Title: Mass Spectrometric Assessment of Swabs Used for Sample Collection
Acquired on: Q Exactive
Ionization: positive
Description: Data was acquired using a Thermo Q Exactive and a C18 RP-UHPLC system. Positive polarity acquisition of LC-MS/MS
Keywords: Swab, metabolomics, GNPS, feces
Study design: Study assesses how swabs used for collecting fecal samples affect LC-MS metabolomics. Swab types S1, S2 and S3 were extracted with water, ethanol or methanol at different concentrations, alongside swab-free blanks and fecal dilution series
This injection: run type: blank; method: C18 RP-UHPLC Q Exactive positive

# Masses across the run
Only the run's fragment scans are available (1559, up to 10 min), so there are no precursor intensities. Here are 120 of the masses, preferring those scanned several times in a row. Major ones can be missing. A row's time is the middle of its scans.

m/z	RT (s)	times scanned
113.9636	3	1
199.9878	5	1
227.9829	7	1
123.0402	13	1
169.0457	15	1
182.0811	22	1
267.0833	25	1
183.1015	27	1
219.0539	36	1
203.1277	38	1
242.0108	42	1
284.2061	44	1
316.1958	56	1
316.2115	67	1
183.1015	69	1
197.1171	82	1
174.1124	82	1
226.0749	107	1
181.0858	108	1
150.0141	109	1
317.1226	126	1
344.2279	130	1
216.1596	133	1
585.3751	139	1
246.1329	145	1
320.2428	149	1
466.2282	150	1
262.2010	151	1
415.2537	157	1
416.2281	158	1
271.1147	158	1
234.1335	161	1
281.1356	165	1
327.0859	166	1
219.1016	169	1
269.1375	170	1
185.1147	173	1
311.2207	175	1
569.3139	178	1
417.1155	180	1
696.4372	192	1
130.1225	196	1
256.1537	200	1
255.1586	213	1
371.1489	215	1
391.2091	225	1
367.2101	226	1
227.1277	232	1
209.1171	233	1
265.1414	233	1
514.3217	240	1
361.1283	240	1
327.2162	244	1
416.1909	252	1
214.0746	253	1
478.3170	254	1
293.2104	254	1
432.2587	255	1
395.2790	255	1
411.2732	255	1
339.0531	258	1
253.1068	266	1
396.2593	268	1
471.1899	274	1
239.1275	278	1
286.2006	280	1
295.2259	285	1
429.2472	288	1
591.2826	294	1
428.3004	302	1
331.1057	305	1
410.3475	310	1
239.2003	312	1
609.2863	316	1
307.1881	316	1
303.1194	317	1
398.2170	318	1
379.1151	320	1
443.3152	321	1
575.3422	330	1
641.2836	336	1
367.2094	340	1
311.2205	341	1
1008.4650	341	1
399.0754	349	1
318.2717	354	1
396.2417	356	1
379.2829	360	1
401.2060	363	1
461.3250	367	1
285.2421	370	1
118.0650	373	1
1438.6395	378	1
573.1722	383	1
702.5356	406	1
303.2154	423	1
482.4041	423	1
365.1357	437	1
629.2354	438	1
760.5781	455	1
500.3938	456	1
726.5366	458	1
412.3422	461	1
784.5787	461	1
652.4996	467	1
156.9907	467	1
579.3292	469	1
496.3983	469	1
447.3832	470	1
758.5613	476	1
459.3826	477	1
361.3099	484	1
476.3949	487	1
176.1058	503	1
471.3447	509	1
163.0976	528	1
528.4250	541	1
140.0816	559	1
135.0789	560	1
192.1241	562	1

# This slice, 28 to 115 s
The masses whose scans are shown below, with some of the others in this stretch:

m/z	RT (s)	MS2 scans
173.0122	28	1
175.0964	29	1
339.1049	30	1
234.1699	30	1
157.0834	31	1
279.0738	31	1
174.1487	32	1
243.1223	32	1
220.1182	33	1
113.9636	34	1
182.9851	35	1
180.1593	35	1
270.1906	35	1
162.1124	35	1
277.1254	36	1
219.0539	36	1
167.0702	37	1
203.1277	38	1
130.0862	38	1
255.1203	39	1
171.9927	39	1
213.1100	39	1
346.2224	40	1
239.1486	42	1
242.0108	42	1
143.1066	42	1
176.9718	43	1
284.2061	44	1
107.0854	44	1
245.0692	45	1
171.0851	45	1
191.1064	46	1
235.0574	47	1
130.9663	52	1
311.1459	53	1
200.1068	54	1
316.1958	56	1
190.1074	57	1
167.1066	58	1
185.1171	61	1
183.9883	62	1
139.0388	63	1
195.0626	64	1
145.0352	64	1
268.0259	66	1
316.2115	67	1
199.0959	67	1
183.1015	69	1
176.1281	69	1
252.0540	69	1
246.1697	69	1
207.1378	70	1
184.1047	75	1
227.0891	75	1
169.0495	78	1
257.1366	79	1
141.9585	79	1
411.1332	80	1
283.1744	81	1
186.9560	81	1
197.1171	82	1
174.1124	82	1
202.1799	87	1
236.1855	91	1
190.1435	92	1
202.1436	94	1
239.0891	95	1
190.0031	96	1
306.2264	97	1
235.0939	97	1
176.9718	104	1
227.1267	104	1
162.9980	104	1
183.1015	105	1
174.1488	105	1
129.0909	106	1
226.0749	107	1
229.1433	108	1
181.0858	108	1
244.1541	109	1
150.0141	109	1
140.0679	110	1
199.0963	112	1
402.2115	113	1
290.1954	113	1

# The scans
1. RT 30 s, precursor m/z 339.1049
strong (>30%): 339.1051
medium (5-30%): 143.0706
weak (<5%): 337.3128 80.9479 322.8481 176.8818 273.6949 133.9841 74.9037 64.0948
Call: C14H20NaO8+; most likely C14H20O8 as [M+Na]+. No structure assigned.

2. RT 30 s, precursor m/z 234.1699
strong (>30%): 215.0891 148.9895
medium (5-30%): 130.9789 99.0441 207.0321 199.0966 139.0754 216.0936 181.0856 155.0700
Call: C11H24NO4+; most likely C11H20O4 as [M+NH4]+. No structure assigned. Much of the strong signal is not assigned to this ion.

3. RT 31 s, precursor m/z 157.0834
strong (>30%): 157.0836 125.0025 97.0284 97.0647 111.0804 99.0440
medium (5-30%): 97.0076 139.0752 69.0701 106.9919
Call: Best ion formula, uncertain: C6H14NaO3+.

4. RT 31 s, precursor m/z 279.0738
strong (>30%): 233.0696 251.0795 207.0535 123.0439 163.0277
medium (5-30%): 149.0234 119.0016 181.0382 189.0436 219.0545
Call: Mass differences fit CO to 251.0795, CH2O2 to 233.0696. No formula scored well. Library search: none.

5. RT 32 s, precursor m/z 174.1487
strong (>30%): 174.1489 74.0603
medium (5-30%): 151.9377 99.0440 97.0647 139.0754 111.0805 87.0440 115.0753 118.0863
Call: [M+H]+ of C9H19NO2; best candidate, uncertain: CC1(C)CC(O)CC(C)(C)N1O. Confidence 0.53.
Annotated peaks: m/z 174.1489 C9H20NO2+ precursor; m/z 118.0863 C5H12NO2+ (C4H8 lost); m/z 115.0753 C6H11O2+ (C3H9N lost); m/z 111.0805 C7H11O+; m/z 97.0647 C6H9O+; m/z 87.0440 C4H7O2+ (C5H13N lost); m/z 74.0603 C3H8NO+
Structure candidates for C9H19NO2 [M+H]+, most likely first: CC1(C)CC(O)CC(C)(C)N1O (0.53); 3,3,7,7-tetramethyloxazepan-5-ol, CC1(C)CC(O)CC(C)(C)ON1 (0.03); none of these (0.44)

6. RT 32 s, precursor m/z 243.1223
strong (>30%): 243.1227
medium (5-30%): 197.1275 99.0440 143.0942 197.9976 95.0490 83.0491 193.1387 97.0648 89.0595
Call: Mass differences fit C6H10O4 to 97.0648. By mass alone: 99.0440 C5H7O2+, 97.0648 C6H9O+, 95.0490 C6H7O+, 89.0595 C4H9O2+, 83.0491 C5H7O+. Often a marker: 89.0595 (polyethylene glycol unit); isomers are possible. No formula scored well. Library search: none.

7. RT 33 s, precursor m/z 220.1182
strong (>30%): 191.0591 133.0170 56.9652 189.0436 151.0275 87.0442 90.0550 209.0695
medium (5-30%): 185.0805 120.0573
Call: Best ion formula, uncertain: C9H18NO5+. Much of the strong signal is not assigned to this ion.

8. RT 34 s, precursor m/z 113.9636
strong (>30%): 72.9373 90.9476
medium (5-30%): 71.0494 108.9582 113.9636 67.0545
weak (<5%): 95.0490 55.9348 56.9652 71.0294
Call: Reads as iron adduct ion (FeC2H4NO+). Confidence 0.97.

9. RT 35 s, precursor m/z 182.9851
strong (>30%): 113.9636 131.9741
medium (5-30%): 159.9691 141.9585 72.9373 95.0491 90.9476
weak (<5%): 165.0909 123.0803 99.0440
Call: Likely inorganic or metal-containing ion. A better scan would help confirm this. Confidence 0.78.

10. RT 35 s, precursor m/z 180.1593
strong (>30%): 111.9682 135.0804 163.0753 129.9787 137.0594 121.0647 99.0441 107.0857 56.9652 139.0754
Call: Likely inorganic or metal-containing ion. A better scan would help confirm this. Confidence 0.78.

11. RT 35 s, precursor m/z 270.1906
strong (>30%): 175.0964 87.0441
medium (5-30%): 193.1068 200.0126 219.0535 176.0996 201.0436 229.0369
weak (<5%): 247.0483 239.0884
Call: Best ion formula, uncertain: C11H28NO6+. Confidence 0.51.
Annotated peaks: m/z 193.1068 C8H17O5+; m/z 175.0964 C8H15O4+; m/z 87.0441 C4H7O2+

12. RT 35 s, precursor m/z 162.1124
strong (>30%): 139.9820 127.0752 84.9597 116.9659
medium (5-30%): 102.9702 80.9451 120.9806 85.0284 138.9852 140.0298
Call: C7H16NO3+; most likely C7H12O3 as [M+NH4]+. No structure assigned. Much of the strong signal is not assigned to this ion.

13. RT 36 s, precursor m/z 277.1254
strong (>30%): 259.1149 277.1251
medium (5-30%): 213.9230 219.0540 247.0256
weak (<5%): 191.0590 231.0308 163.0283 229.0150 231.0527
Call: C10H22NaO7+; most likely C10H22O7 as [M+Na]+. No structure assigned. A better scan would help confirm this. Confidence 0.81.
Annotated peaks: m/z 277.1251 C10H22NaO7+ precursor; m/z 259.1149 C10H20NaO6+ (H2O lost)

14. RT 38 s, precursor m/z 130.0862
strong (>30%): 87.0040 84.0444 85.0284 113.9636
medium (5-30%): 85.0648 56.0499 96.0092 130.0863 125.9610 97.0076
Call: Composition C6H12NO2+; not identified further.

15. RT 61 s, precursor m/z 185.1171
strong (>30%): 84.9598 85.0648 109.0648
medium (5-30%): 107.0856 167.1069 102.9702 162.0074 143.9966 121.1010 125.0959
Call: C10H17O3+; most likely C10H16O3 as [M+H]+. No structure assigned. Confidence 0.85.
Annotated peaks: m/z 167.1069 C10H15O2+ (H2O lost); m/z 125.0959 C8H13O+ (C2H4O2 lost); m/z 121.1010 C9H13+ (CH2O2 + H2O lost); m/z 109.0648 C7H9O+ (C3H8O2 lost); m/z 107.0856 C8H11+ (C2H6O3 lost); m/z 85.0648 C5H9O+

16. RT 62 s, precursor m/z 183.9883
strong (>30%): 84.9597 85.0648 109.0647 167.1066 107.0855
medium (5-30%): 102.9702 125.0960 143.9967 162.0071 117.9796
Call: Likely inorganic or metal-containing ion. A better scan would help confirm this. Confidence 0.78.

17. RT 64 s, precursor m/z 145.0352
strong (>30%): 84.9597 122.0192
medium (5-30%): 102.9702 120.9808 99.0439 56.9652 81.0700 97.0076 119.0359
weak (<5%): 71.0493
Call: By mass alone: 99.0439 C5H7O2+. No formula scored well. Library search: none.

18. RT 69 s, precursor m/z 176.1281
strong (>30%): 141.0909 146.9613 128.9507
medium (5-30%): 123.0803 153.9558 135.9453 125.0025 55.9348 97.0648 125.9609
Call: Composition C8H18NO3+; not identified further. Another ion of the same compound would help confirm this. Much of the strong signal is not assigned to this ion.

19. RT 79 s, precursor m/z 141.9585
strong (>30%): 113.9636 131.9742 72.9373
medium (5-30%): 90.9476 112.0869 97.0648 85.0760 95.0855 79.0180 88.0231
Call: Reads as iron adduct ion (FeC3H4NO2+). Confidence 0.97.

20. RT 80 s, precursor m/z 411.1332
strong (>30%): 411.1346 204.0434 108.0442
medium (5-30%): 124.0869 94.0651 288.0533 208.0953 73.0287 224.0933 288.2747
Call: Best ion formula, uncertain: C17H23N4O6S+. Confidence 0.63.
Annotated peaks: m/z 411.1346 C17H23N4O6S+ precursor; m/z 288.0533 C11H14NO6S+; m/z 208.0953 C9H12N4O2+•; m/z 124.0869 C6H10N3+; m/z 108.0442 C6H6NO+; m/z 94.0651 C6H8N+; m/z 73.0287 C3H5O2+
Structure candidates for C17H22N4O6S [M+H]+, most likely first: Cc1cc(C)nc(NS(=O)(=O)c2ccc(NC3OCC(O)C(O)C3O)cc2)n1 (in silico) (0.12); none of these (0.88)

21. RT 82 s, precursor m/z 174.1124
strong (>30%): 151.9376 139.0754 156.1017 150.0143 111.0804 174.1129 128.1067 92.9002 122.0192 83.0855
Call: Composition C8H16NO3+; not identified further.

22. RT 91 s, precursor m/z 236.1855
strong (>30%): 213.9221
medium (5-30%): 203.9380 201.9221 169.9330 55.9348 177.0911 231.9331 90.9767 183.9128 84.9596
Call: No formula scored well. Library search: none.

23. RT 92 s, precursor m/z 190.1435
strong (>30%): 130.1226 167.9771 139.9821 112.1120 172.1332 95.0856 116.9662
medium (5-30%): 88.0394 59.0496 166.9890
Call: C9H20NO3+; most likely C9H19NO3 as [M+H]+. No structure assigned. Confidence 0.94.
Annotated peaks: m/z 172.1332 C9H18NO2+ (H2O lost); m/z 130.1226 C7H16NO+ (C2H4O2 lost); m/z 112.1120 C7H14N+ (C2H6O3 lost); m/z 95.0856 C7H11+; m/z 88.0394 C3H6NO2+; m/z 59.0496 C3H7O+
Structure candidates for C9H19NO3 [M+H]+, most likely first: CCCCCC(O)C(N)CC(=O)O (in silico) (0.13); none of these (0.87)

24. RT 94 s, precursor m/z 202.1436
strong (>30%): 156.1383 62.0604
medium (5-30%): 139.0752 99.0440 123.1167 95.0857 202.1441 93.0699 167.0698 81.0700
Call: Composition C10H20NO3+; not identified further. Confidence 1.00.
Annotated peaks: m/z 202.1441 C10H20NO3+ precursor; m/z 156.1383 C9H18NO+ (CH2O2 lost); m/z 139.0752 C8H11O2+; m/z 123.1167 C9H15+ (CH5NO3 lost); m/z 99.0440 C5H7O2+; m/z 95.0857 C7H11+; m/z 93.0699 C7H9+; m/z 81.0700 C6H9+; m/z 62.0604 C2H8NO+

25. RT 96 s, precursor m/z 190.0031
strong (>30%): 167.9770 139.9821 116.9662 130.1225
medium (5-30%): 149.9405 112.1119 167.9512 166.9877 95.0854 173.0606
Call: Likely inorganic or metal-containing ion. Confidence 0.80.

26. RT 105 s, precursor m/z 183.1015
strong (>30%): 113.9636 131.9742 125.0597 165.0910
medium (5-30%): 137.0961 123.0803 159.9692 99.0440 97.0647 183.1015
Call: C10H15O3+; most likely C10H14O3 as [M+H]+. No structure assigned. Much of the strong signal is not assigned to this ion.

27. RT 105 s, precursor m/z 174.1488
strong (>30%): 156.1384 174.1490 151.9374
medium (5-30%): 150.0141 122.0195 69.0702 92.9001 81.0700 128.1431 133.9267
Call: C9H20NO2+; most likely C9H19NO2 as [M+H]+. No structure assigned. Confidence 0.84.
Annotated peaks: m/z 174.1490 C9H20NO2+ precursor; m/z 156.1384 C9H18NO+ (H2O lost); m/z 128.1431 C8H18N+ (CH2O2 lost); m/z 81.0700 C6H9+; m/z 69.0702 C5H9+

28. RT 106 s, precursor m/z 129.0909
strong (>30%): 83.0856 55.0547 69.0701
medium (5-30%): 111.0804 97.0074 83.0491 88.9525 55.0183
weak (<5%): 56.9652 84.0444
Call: C7H13O2+; most likely C7H12O2 as [M+H]+. No structure assigned. Confidence 0.92. Class: Lactones.
Annotated peaks: m/z 111.0804 C7H11O+ (H2O lost); m/z 83.0856 C6H11+ (CH2O2 lost); m/z 83.0491 C5H7O+ (C2H6O lost); m/z 69.0701 C5H9+ (C2H4O2 lost); m/z 55.0547 C4H7+ (C3H6O2 lost); m/z 55.0183 C3H3O+ (C4H10O lost)
Structure candidates for C7H12O2 [M+H]+, most likely first: CCC1CCCC(=O)O1 (0.04); 4-butan-2-yloxetan-2-one, CCC(C)C1CC(=O)O1 (0.04); CC1CCC(=O)OC1C (0.04); none of these (0.88)

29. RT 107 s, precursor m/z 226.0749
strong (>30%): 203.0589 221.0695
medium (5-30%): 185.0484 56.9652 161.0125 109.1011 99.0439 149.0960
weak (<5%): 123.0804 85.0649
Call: Likely metal adduct ion. Confidence 0.74.

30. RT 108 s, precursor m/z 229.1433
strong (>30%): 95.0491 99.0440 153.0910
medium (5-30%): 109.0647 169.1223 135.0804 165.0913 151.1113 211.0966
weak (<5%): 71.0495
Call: C12H21O4+; most likely C12H20O4 as [M+H]+. No structure assigned. Confidence 0.95.
Annotated peaks: m/z 169.1223 C10H17O2+ (C2H4O2 lost); m/z 165.0913 C10H13O2+; m/z 153.0910 C9H13O2+ (C3H8O2 lost); m/z 151.1113 C10H15O+ (C2H6O3 lost); m/z 135.0804 C9H11O+; m/z 109.0647 C7H9O+; m/z 99.0440 C5H7O2+; m/z 95.0491 C6H7O+; m/z 71.0495 C4H7O+

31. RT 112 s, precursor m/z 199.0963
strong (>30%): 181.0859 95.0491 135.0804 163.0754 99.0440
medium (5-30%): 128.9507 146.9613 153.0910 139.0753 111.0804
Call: C10H15O4+; most likely C10H14O4 as [M+H]+. No structure assigned. Confidence 0.82.
Annotated peaks: m/z 181.0859 C10H13O3+ (H2O lost); m/z 163.0754 C10H11O2+ (2 H2O lost); m/z 153.0910 C9H13O2+ (CH2O2 lost); m/z 139.0753 C8H11O2+ (C2H4O2 lost); m/z 135.0804 C9H11O+ (CH2O2 + H2O lost); m/z 111.0804 C7H11O+ (C3H4O3 lost); m/z 99.0440 C5H7O2+; m/z 95.0491 C6H7O+

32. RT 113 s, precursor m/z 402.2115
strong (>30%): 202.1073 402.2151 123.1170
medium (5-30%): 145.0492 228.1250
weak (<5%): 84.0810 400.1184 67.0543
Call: C19H32NO8+; most likely C19H31NO8 as [M+H]+. No structure assigned. Confidence 0.97. Class: Carboxylic acids and derivatives.
Annotated peaks: m/z 402.2151 C19H32NO8+ precursor; m/z 202.1073 C9H16NO4+; m/z 145.0492 C6H9O4+; m/z 123.1170 C9H15+; m/z 84.0810 C5H10N+; m/z 67.0543 C5H7+
Structure candidates for C19H31NO8 [M+H]+, most likely first: CC1(C)CC(OC(=O)CCC(=O)O)CC(C)(C)N1CCOC(=O)CCC(=O)O (in silico) (0.22); none of these (0.78)

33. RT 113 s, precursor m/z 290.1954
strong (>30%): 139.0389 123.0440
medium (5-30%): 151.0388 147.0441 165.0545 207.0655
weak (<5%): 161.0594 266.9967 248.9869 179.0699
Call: No formula scored well. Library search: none.

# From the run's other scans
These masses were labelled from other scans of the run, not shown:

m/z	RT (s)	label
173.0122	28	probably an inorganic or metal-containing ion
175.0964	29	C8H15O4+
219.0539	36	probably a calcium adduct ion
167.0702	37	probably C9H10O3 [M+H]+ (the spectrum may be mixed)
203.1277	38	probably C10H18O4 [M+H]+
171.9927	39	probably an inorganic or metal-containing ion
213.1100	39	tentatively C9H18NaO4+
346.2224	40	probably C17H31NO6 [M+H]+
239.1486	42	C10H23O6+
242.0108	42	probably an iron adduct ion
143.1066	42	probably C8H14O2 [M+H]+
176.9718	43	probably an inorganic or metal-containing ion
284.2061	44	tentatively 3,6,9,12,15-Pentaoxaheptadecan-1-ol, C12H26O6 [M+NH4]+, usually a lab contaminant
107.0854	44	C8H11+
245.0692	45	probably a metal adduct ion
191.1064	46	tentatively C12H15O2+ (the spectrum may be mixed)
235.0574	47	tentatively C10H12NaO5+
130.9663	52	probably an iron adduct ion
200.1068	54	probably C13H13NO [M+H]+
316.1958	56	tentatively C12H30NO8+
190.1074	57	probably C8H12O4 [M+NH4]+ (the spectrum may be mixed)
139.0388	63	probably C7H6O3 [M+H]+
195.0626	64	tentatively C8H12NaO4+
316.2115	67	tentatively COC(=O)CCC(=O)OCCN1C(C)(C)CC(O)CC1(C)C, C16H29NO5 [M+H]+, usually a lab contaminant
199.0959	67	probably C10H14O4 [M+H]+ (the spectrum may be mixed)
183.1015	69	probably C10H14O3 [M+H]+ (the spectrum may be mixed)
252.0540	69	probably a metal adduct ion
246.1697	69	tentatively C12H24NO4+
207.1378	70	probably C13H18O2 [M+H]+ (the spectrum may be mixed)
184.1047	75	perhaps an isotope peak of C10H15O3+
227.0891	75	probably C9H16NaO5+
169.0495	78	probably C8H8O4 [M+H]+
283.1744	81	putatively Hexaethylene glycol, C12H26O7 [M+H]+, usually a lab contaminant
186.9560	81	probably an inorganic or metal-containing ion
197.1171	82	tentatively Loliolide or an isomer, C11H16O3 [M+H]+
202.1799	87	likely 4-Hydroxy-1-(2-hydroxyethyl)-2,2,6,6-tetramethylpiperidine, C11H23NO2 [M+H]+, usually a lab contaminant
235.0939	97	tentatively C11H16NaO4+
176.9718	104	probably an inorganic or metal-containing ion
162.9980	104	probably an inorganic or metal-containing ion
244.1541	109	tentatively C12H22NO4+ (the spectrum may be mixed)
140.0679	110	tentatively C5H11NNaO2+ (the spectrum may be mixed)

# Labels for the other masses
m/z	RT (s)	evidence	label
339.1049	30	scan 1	probably C14H20O8 [M+Na]+
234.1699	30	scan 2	probably C11H20O4 [M+NH4]+ (the spectrum may be mixed)
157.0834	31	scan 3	tentatively C6H14NaO3+
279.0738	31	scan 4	unknown
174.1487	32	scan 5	tentatively CC1(C)CC(O)CC(C)(C)N1O, C9H19NO2 [M+H]+
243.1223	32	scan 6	unknown
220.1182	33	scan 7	tentatively C9H18NO5+ (the spectrum may be mixed)
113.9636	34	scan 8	probably an iron adduct ion
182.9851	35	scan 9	probably an inorganic or metal-containing ion
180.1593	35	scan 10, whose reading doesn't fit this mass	unknown
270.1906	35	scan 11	tentatively C11H28NO6+
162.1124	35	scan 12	probably C7H12O3 [M+NH4]+ (the spectrum may be mixed)
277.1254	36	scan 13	probably C10H22O7 [M+Na]+
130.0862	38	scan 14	probably C6H12NO2+
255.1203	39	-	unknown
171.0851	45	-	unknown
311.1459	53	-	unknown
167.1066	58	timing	probably [M+H-H2O]+ of the molecule that gives 185.1171 (C10H16O3)
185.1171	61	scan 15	probably C10H16O3 [M+H]+
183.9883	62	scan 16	probably an inorganic or metal-containing ion
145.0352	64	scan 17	unknown
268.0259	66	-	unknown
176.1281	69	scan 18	probably C8H18NO3+ (the spectrum may be mixed)
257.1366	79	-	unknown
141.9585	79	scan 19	probably an iron adduct ion
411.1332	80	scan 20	tentatively C17H23N4O6S+
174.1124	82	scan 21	probably C8H16NO3+
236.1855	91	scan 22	unknown
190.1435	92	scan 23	probably C9H19NO3 [M+H]+
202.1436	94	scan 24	C10H20NO3+
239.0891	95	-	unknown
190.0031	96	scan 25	probably an inorganic or metal-containing ion
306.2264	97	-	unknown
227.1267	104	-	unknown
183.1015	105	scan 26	probably C10H14O3 [M+H]+ (the spectrum may be mixed)
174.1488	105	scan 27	probably C9H19NO2 [M+H]+
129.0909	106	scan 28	probably C7H12O2 [M+H]+
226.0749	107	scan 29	probably a metal adduct ion
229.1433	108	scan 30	probably C12H20O4 [M+H]+
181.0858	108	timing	probably [M+H-H2O]+ of the molecule that gives 199.0963 (C10H14O4)
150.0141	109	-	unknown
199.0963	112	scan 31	probably C10H14O4 [M+H]+
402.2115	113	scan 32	probably C19H31NO8 [M+H]+
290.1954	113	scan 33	unknown

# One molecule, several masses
- At 61 s, 2 masses probably come from one molecule, C10H16O3: 185.1171 [M+H]+ and 167.1066 [M+H-H2O]+.
- At 112 s, 2 masses probably come from one molecule, C10H14O4: 199.0963 [M+H]+ and 181.0858 [M+H-H2O]+.